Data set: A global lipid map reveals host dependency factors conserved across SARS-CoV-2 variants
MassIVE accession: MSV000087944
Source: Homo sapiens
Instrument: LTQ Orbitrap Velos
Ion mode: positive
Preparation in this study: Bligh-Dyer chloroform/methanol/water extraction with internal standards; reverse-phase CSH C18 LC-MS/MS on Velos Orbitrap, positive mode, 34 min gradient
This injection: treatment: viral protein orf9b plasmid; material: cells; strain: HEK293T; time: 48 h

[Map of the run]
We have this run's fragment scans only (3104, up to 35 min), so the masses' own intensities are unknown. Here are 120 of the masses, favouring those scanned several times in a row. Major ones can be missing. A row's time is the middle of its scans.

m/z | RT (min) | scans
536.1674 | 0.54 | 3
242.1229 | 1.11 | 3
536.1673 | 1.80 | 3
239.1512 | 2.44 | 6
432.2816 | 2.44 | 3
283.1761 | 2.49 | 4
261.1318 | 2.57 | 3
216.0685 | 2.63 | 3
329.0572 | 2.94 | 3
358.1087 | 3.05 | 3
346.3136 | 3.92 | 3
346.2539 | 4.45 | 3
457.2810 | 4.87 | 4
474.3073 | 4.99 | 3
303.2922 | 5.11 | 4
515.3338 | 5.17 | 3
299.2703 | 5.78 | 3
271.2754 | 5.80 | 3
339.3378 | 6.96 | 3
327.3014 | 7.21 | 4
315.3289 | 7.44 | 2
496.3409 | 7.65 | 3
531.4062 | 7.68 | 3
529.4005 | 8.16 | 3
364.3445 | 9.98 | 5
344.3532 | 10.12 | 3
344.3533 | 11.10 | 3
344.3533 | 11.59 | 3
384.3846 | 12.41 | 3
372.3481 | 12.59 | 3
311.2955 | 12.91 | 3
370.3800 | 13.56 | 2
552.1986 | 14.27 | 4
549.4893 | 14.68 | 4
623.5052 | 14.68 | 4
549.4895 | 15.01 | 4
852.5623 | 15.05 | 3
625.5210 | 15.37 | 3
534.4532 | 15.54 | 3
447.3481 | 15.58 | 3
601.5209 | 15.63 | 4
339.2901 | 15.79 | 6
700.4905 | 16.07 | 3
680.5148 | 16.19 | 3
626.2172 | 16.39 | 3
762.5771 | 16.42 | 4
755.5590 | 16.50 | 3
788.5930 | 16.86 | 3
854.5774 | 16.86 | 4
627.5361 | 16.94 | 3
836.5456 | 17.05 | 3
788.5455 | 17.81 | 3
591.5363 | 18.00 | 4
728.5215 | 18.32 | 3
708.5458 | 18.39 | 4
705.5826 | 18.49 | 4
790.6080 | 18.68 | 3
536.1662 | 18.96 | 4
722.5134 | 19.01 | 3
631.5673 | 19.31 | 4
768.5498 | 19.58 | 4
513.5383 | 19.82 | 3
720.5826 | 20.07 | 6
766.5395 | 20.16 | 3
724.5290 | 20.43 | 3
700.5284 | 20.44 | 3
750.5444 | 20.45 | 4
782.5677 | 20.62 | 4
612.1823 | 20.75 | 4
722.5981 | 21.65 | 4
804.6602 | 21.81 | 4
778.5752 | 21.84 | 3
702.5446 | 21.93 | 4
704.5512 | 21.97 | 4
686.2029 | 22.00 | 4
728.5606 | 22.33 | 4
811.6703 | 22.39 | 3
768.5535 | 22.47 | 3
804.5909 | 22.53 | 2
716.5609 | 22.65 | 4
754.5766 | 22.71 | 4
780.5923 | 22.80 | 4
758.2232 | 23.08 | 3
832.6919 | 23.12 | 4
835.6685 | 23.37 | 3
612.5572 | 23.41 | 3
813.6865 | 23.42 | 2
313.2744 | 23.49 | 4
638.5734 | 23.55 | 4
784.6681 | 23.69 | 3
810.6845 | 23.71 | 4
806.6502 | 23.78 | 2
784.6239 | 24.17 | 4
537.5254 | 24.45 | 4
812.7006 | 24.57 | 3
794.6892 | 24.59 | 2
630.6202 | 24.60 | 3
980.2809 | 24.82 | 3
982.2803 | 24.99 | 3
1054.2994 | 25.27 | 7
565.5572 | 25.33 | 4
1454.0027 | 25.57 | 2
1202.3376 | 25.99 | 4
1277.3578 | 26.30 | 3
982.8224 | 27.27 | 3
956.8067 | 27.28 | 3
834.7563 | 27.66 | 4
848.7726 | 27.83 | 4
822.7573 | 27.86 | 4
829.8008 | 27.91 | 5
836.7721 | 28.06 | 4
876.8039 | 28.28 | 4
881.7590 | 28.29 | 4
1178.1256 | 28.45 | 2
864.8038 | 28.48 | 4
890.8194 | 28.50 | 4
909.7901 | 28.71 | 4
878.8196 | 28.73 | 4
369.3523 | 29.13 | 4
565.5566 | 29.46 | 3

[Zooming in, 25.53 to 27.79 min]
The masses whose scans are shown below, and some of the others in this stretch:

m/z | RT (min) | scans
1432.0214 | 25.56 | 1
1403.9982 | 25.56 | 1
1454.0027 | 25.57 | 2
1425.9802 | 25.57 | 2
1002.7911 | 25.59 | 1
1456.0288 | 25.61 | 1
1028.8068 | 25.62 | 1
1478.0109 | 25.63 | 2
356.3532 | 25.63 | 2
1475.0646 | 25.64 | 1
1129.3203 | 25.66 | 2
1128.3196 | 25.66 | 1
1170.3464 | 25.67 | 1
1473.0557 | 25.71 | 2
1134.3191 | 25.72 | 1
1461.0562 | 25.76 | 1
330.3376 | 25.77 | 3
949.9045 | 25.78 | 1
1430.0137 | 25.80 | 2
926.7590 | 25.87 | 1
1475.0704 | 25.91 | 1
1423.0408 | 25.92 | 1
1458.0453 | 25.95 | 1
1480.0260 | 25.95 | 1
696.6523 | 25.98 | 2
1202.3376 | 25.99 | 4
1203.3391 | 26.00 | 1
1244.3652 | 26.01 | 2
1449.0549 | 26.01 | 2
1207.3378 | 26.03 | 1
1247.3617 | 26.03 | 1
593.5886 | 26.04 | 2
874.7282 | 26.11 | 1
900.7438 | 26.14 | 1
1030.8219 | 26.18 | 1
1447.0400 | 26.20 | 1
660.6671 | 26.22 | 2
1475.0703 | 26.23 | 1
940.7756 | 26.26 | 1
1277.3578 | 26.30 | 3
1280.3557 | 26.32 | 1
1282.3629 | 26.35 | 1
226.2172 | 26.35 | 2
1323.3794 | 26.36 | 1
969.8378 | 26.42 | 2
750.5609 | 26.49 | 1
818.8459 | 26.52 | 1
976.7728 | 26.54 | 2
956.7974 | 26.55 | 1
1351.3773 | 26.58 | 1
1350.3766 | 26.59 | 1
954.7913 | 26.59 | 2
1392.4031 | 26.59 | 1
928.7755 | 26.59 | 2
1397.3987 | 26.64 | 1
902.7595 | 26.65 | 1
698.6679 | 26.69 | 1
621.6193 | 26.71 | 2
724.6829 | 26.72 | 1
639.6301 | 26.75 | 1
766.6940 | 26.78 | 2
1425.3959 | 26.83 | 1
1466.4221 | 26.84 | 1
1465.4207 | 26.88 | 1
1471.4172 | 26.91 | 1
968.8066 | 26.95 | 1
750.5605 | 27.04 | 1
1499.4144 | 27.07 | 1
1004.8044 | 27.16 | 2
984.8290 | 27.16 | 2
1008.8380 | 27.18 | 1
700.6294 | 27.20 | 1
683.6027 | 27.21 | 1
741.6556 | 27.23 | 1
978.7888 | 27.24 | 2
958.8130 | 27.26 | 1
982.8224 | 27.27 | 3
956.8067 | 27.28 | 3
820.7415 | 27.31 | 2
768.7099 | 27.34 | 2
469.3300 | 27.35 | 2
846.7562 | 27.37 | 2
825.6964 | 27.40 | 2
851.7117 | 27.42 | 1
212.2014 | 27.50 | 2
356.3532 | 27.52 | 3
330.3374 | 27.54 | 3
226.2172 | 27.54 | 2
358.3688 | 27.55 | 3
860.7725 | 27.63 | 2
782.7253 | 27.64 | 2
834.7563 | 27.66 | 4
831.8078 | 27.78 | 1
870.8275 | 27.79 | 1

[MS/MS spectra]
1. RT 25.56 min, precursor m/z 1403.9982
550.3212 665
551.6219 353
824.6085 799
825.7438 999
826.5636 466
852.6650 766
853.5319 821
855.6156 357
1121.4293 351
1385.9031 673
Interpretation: Tentative composition C77H145O17P2+. Another ion of the same compound would help confirm this. Some main peaks are unassigned, so the spectrum may be mixed.

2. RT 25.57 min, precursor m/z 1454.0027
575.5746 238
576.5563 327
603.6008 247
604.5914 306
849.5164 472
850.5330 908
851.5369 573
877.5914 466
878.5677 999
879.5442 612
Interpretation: Tentative composition C79H146NaO17P2+. The selected precursor is its M+2 isotope peak.

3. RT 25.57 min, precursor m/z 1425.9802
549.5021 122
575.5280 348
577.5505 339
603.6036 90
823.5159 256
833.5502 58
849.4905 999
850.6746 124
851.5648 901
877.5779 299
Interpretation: Tentative composition C77H144NaO17P2+. This scan alone may not settle the call. Some main peaks are unassigned, so the spectrum may be mixed.

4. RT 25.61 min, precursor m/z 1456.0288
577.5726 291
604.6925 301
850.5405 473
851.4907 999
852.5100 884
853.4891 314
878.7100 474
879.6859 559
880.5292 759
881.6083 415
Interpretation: Tentative composition C81H149O17P2+. Another ion of the same compound would help confirm this. Some main peaks are unassigned, so the spectrum may be mixed.

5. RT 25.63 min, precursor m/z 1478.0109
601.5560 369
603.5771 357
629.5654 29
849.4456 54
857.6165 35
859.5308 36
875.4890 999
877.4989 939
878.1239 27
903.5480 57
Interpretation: Tentative composition C81H148NaO17P2+. This scan alone may not settle the call. Some main peaks are unassigned, so the spectrum may be mixed.

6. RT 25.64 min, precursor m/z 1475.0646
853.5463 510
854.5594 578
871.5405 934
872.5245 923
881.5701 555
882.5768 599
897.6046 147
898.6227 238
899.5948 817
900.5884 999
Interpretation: Tentative composition C81H152NO17P2+. The selected precursor is its M+2 isotope peak.

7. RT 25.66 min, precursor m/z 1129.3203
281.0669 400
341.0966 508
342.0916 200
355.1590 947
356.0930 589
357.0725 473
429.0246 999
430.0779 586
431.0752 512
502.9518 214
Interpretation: Reads as siloxane background ion. This scan alone may not settle the call.

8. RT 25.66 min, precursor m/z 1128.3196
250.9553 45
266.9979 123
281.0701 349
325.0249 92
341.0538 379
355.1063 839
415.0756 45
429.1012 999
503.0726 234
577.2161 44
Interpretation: Reads as siloxane background ion. This scan alone may not settle the call.

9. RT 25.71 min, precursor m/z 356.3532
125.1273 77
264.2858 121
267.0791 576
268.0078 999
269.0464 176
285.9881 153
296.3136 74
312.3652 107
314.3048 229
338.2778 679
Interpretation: The ion is C22H46NO2+. Some main peaks are unassigned, so the spectrum may be mixed.

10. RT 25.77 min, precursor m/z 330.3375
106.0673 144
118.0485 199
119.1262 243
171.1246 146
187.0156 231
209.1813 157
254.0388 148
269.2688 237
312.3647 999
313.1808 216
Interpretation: Tentative composition C20H44NO2+. Some main peaks are unassigned, so the spectrum may be mixed.

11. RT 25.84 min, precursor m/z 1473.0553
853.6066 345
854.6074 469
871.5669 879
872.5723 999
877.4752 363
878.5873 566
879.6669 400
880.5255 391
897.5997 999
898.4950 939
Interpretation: Tentative composition C81H152NO17P2+. Some main peaks are unassigned, so the spectrum may be mixed.

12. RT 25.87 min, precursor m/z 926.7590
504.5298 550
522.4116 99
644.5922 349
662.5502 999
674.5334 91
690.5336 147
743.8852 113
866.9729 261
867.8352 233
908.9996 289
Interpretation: A weak lead: PC 46:2, C54H104NO8P, [M+H]+. Another ion of the same compound would help confirm this.
Peaks:
662.5502 = C37H77NO6P+

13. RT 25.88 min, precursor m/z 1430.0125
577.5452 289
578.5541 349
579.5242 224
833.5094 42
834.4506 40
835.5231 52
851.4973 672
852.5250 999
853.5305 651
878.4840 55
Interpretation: Tentative composition C79H147O17P2+. Another ion of the same compound would help confirm this. Some main peaks are unassigned, so the spectrum may be mixed.

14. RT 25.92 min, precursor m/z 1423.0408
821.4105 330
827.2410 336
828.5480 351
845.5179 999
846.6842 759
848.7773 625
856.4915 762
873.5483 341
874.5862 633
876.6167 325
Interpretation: Tentative composition C77H150NO17P2+. Some main peaks are unassigned, so the spectrum may be mixed.

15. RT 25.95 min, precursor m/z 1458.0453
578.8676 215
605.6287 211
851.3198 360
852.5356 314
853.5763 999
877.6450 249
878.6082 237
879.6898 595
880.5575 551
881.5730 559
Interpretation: Tentative composition C81H151O17P2+. Another ion of the same compound would help confirm this. Some main peaks are unassigned, so the spectrum may be mixed.

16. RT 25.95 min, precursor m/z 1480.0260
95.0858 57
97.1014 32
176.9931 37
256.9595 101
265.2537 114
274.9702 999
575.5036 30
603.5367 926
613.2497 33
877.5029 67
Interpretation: C81H150NaO17P2+; most likely C81H150O17P2 as [M+Na]+. No structure assigned. Class: Glycerophospholipids.
Peaks:
95.0858 = C7H11+
256.9595 = C3H8NaO8P2+
265.2537 = C18H33O+
274.9702 = C3H10NaO9P2+

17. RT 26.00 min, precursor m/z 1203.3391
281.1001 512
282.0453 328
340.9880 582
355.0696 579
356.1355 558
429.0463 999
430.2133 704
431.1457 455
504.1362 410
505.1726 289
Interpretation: Reads as siloxane background ion. This scan alone may not settle the call.

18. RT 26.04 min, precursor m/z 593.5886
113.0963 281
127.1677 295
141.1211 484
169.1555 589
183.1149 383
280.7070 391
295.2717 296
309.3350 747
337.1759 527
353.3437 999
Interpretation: Tentative composition C39H77O3+. Another ion of the same compound would help confirm this. Some main peaks are unassigned, so the spectrum may be mixed.

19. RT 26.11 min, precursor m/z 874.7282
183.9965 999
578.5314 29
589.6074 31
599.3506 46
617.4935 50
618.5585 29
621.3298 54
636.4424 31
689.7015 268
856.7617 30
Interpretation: Tentative composition C50H101NO8P+. This scan alone may not settle the call.

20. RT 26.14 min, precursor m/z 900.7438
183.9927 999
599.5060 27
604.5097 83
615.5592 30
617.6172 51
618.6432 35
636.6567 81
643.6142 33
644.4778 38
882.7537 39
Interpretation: The ion is C52H103NO8P+. Class: Glycerophospholipids. This scan alone may not settle the call.
Peaks:
183.9927 = C7H5O4P+•
604.5097 = C34H71NO5P+

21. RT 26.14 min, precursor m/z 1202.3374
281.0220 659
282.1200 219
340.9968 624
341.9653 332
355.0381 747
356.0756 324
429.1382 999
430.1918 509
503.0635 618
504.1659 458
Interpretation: Reads as siloxane background ion. This scan alone may not settle the call.

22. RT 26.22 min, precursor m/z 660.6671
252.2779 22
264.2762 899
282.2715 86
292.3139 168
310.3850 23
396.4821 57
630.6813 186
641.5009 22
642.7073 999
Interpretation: Tentative composition C44H86NO2+. Some main peaks are unassigned, so the spectrum may be mixed.

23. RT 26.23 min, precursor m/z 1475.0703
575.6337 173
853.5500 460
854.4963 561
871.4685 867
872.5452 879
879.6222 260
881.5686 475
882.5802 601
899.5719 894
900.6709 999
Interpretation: Tentative composition C81H154NO17P2+. This scan alone may not settle the call. Some main peaks are unassigned, so the spectrum may be mixed.

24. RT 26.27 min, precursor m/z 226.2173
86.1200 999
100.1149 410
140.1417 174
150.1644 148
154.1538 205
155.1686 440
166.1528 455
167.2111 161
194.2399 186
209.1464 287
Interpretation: Tentative composition C14H28NO+. This scan alone may not settle the call. Some main peaks are unassigned, so the spectrum may be mixed.

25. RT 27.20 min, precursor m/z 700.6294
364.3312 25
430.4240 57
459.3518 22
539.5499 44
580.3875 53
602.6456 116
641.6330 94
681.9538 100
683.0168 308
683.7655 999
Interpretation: Tentative composition C42H86NO4S+. This scan alone may not settle the call. Some main peaks are unassigned, so the spectrum may be mixed.

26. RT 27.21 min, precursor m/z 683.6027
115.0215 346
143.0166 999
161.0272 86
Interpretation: Tentative composition C42H83O4S+.
Peaks:
115.0215 = C5H7OS+
143.0166 = C6H7O2S+
161.0272 = C6H9O3S+

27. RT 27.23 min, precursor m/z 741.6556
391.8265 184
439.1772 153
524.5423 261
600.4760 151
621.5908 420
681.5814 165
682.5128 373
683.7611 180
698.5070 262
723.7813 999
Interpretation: Tentative composition C44H89N2O4S+. Another ion of the same compound would help confirm this.

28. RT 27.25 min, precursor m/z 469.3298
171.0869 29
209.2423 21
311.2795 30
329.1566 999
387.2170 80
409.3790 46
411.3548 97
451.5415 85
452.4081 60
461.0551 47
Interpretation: Tentative composition C28H46NaO4+. This scan alone may not settle the call. Some main peaks are unassigned, so the spectrum may be mixed.

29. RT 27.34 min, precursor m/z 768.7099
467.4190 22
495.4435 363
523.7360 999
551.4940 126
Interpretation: Tentative composition C47H94NO6+. Some main peaks are unassigned, so the spectrum may be mixed.

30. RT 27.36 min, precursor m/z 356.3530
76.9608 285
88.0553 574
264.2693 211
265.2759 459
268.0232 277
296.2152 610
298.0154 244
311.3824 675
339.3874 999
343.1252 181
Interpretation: The ion is C22H46NO2+. Some main peaks are unassigned, so the spectrum may be mixed.

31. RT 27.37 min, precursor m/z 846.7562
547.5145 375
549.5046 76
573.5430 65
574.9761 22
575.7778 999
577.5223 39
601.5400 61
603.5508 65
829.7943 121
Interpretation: Tentative composition C53H100NO6+. This scan alone may not settle the call. Some main peaks are unassigned, so the spectrum may be mixed.

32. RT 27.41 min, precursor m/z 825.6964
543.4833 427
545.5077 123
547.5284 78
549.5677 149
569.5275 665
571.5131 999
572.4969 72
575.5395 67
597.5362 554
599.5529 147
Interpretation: The ion is C51H94NaO6+. This scan alone may not settle the call.

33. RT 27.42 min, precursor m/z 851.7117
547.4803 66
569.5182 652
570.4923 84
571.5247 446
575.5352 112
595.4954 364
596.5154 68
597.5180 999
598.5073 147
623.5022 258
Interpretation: The ion is C53H96NaO6+. This scan alone may not settle the call.

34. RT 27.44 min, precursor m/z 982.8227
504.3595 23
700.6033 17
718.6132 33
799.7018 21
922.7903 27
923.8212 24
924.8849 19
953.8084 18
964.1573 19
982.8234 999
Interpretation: Tentative composition C58H113NO8P+. Another ion of the same compound would help confirm this.

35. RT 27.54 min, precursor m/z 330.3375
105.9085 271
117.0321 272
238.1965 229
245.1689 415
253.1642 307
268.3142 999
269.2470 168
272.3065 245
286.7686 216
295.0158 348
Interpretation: The ion is C20H44NO2+. Some main peaks are unassigned, so the spectrum may be mixed.

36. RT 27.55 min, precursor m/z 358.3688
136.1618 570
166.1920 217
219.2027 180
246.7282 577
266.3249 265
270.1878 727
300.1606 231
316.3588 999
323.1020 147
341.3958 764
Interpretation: Tentative composition C22H48NO2+. Some main peaks are unassigned, so the spectrum may be mixed.

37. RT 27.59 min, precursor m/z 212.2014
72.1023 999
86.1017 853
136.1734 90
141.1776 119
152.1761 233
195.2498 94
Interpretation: Tentative composition C13H26NO+. Some main peaks are unassigned, so the spectrum may be mixed.

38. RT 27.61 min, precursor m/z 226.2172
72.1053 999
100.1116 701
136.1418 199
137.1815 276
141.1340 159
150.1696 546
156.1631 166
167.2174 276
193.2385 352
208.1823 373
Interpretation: Tentative composition C14H28NO+. This scan alone may not settle the call. Some main peaks are unassigned, so the spectrum may be mixed.

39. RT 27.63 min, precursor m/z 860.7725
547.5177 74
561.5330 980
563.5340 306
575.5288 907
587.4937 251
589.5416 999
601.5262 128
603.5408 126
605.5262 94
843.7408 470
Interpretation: Tentative composition C54H102NO6+.
Peaks:
575.5288 = C37H69NO3+•
587.4937 = C37H65NO4+•
589.5416 = C35H73O6+

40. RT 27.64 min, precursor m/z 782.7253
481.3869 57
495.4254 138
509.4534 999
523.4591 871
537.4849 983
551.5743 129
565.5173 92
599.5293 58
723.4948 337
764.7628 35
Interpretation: The ion is C48H96NO6+. This scan alone may not settle the call.

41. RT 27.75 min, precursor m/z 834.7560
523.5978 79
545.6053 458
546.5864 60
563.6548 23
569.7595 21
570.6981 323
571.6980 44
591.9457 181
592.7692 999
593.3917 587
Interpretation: Tentative composition C52H100NO6+.

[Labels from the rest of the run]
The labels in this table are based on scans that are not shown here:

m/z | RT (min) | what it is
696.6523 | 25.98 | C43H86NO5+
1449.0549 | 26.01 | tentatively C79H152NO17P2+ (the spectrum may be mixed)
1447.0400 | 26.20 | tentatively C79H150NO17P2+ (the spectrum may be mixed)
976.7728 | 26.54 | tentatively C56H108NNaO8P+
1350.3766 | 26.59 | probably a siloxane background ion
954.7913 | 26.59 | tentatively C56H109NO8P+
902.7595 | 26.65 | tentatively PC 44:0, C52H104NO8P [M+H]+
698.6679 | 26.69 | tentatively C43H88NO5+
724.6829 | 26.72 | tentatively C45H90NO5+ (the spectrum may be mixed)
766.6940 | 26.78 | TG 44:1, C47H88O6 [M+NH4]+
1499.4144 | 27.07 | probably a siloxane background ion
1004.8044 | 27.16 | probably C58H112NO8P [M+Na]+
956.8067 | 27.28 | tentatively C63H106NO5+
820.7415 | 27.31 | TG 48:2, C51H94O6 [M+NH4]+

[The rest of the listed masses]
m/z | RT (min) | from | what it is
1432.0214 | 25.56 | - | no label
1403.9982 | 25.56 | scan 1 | tentatively C77H145O17P2+ (the spectrum may be mixed)
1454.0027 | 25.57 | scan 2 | perhaps an isotope peak of C79H146NaO17P2+
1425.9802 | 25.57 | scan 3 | tentatively C77H144NaO17P2+ (the spectrum may be mixed)
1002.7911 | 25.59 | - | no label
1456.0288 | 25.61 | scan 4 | tentatively C81H149O17P2+ (the spectrum may be mixed)
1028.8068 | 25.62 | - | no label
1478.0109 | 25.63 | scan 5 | tentatively C81H148NaO17P2+ (the spectrum may be mixed)
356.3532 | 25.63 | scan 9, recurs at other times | probably C22H46NO2+ (the spectrum may be mixed) (perhaps background, or a peak's tail)
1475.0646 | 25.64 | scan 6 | perhaps an isotope peak of C81H152NO17P2+
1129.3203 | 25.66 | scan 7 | probably a siloxane background ion
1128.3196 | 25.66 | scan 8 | probably a siloxane background ion
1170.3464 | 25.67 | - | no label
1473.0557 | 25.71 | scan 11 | tentatively C81H152NO17P2+ (the spectrum may be mixed)
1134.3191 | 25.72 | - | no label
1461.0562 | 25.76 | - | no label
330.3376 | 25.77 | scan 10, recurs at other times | tentatively C20H44NO2+ (the spectrum may be mixed) (perhaps background, or a peak's tail)
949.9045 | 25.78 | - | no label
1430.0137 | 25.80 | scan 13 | tentatively C79H147O17P2+ (the spectrum may be mixed)
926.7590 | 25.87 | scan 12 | tentatively PC 46:2, C54H104NO8P [M+H]+
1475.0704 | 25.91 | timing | probably [M+NH4]+ of the molecule that gives 1480.0260 (C81H150O17P2)
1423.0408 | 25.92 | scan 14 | tentatively C77H150NO17P2+ (the spectrum may be mixed)
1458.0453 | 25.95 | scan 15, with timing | probably [M+H]+ of the molecule that gives 1480.0260 (C81H150O17P2)
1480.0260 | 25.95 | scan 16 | probably C81H150O17P2 [M+Na]+
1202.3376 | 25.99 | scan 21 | probably a siloxane background ion
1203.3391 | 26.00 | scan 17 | probably a siloxane background ion
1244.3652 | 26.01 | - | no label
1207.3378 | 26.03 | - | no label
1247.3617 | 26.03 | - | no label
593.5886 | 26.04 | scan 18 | tentatively C39H77O3+ (the spectrum may be mixed)
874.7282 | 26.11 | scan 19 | tentatively C50H101NO8P+
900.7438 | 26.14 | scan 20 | probably C52H103NO8P+
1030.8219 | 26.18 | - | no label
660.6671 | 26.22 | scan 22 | tentatively C44H86NO2+ (the spectrum may be mixed)
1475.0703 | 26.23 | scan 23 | tentatively C81H154NO17P2+ (the spectrum may be mixed)
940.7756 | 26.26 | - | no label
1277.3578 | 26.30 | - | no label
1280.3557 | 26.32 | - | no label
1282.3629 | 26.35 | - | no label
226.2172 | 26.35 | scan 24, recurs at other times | tentatively C14H28NO+ (the spectrum may be mixed) (perhaps background, or a peak's tail)
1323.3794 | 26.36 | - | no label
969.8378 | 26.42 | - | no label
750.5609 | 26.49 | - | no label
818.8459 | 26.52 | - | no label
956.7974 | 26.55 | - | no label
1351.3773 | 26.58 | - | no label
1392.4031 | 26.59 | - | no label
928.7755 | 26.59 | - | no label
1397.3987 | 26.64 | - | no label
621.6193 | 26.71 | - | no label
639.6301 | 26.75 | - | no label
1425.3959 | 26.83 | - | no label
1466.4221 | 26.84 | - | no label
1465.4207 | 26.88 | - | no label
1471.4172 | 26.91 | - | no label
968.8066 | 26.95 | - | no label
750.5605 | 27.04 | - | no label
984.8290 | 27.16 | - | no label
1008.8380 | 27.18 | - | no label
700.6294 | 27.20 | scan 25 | tentatively C42H86NO4S+ (the spectrum may be mixed)
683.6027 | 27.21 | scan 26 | tentatively C42H83O4S+
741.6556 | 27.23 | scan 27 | tentatively C44H89N2O4S+
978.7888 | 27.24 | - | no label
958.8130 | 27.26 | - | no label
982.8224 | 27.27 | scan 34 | tentatively C58H113NO8P+
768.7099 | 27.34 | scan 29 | tentatively C47H94NO6+ (the spectrum may be mixed)
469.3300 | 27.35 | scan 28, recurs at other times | tentatively C28H46NaO4+ (the spectrum may be mixed) (perhaps background, or a peak's tail)
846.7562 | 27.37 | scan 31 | tentatively C53H100NO6+ (the spectrum may be mixed)
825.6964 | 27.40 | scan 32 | probably C51H94NaO6+
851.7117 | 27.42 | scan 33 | probably C53H96NaO6+
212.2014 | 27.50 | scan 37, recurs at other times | tentatively C13H26NO+ (the spectrum may be mixed) (perhaps background, or a peak's tail)
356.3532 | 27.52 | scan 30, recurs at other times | probably C22H46NO2+ (the spectrum may be mixed) (perhaps background, or a peak's tail)
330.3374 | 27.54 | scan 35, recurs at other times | probably C20H44NO2+ (the spectrum may be mixed) (perhaps background, or a peak's tail)
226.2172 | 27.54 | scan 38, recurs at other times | tentatively C14H28NO+ (the spectrum may be mixed) (perhaps background, or a peak's tail)
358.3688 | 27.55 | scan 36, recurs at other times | tentatively C22H48NO2+ (the spectrum may be mixed) (perhaps background, or a peak's tail)
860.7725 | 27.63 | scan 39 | tentatively C54H102NO6+
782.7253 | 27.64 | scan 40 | probably C48H96NO6+
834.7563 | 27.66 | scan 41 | tentatively C52H100NO6+
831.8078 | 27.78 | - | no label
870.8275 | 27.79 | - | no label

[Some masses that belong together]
- At 25.95 min, 3 masses probably come from one molecule, C81H150O17P2: 1480.0260 [M+Na]+, 1458.0453 [M+H]+ and 1475.0704 [M+NH4]+.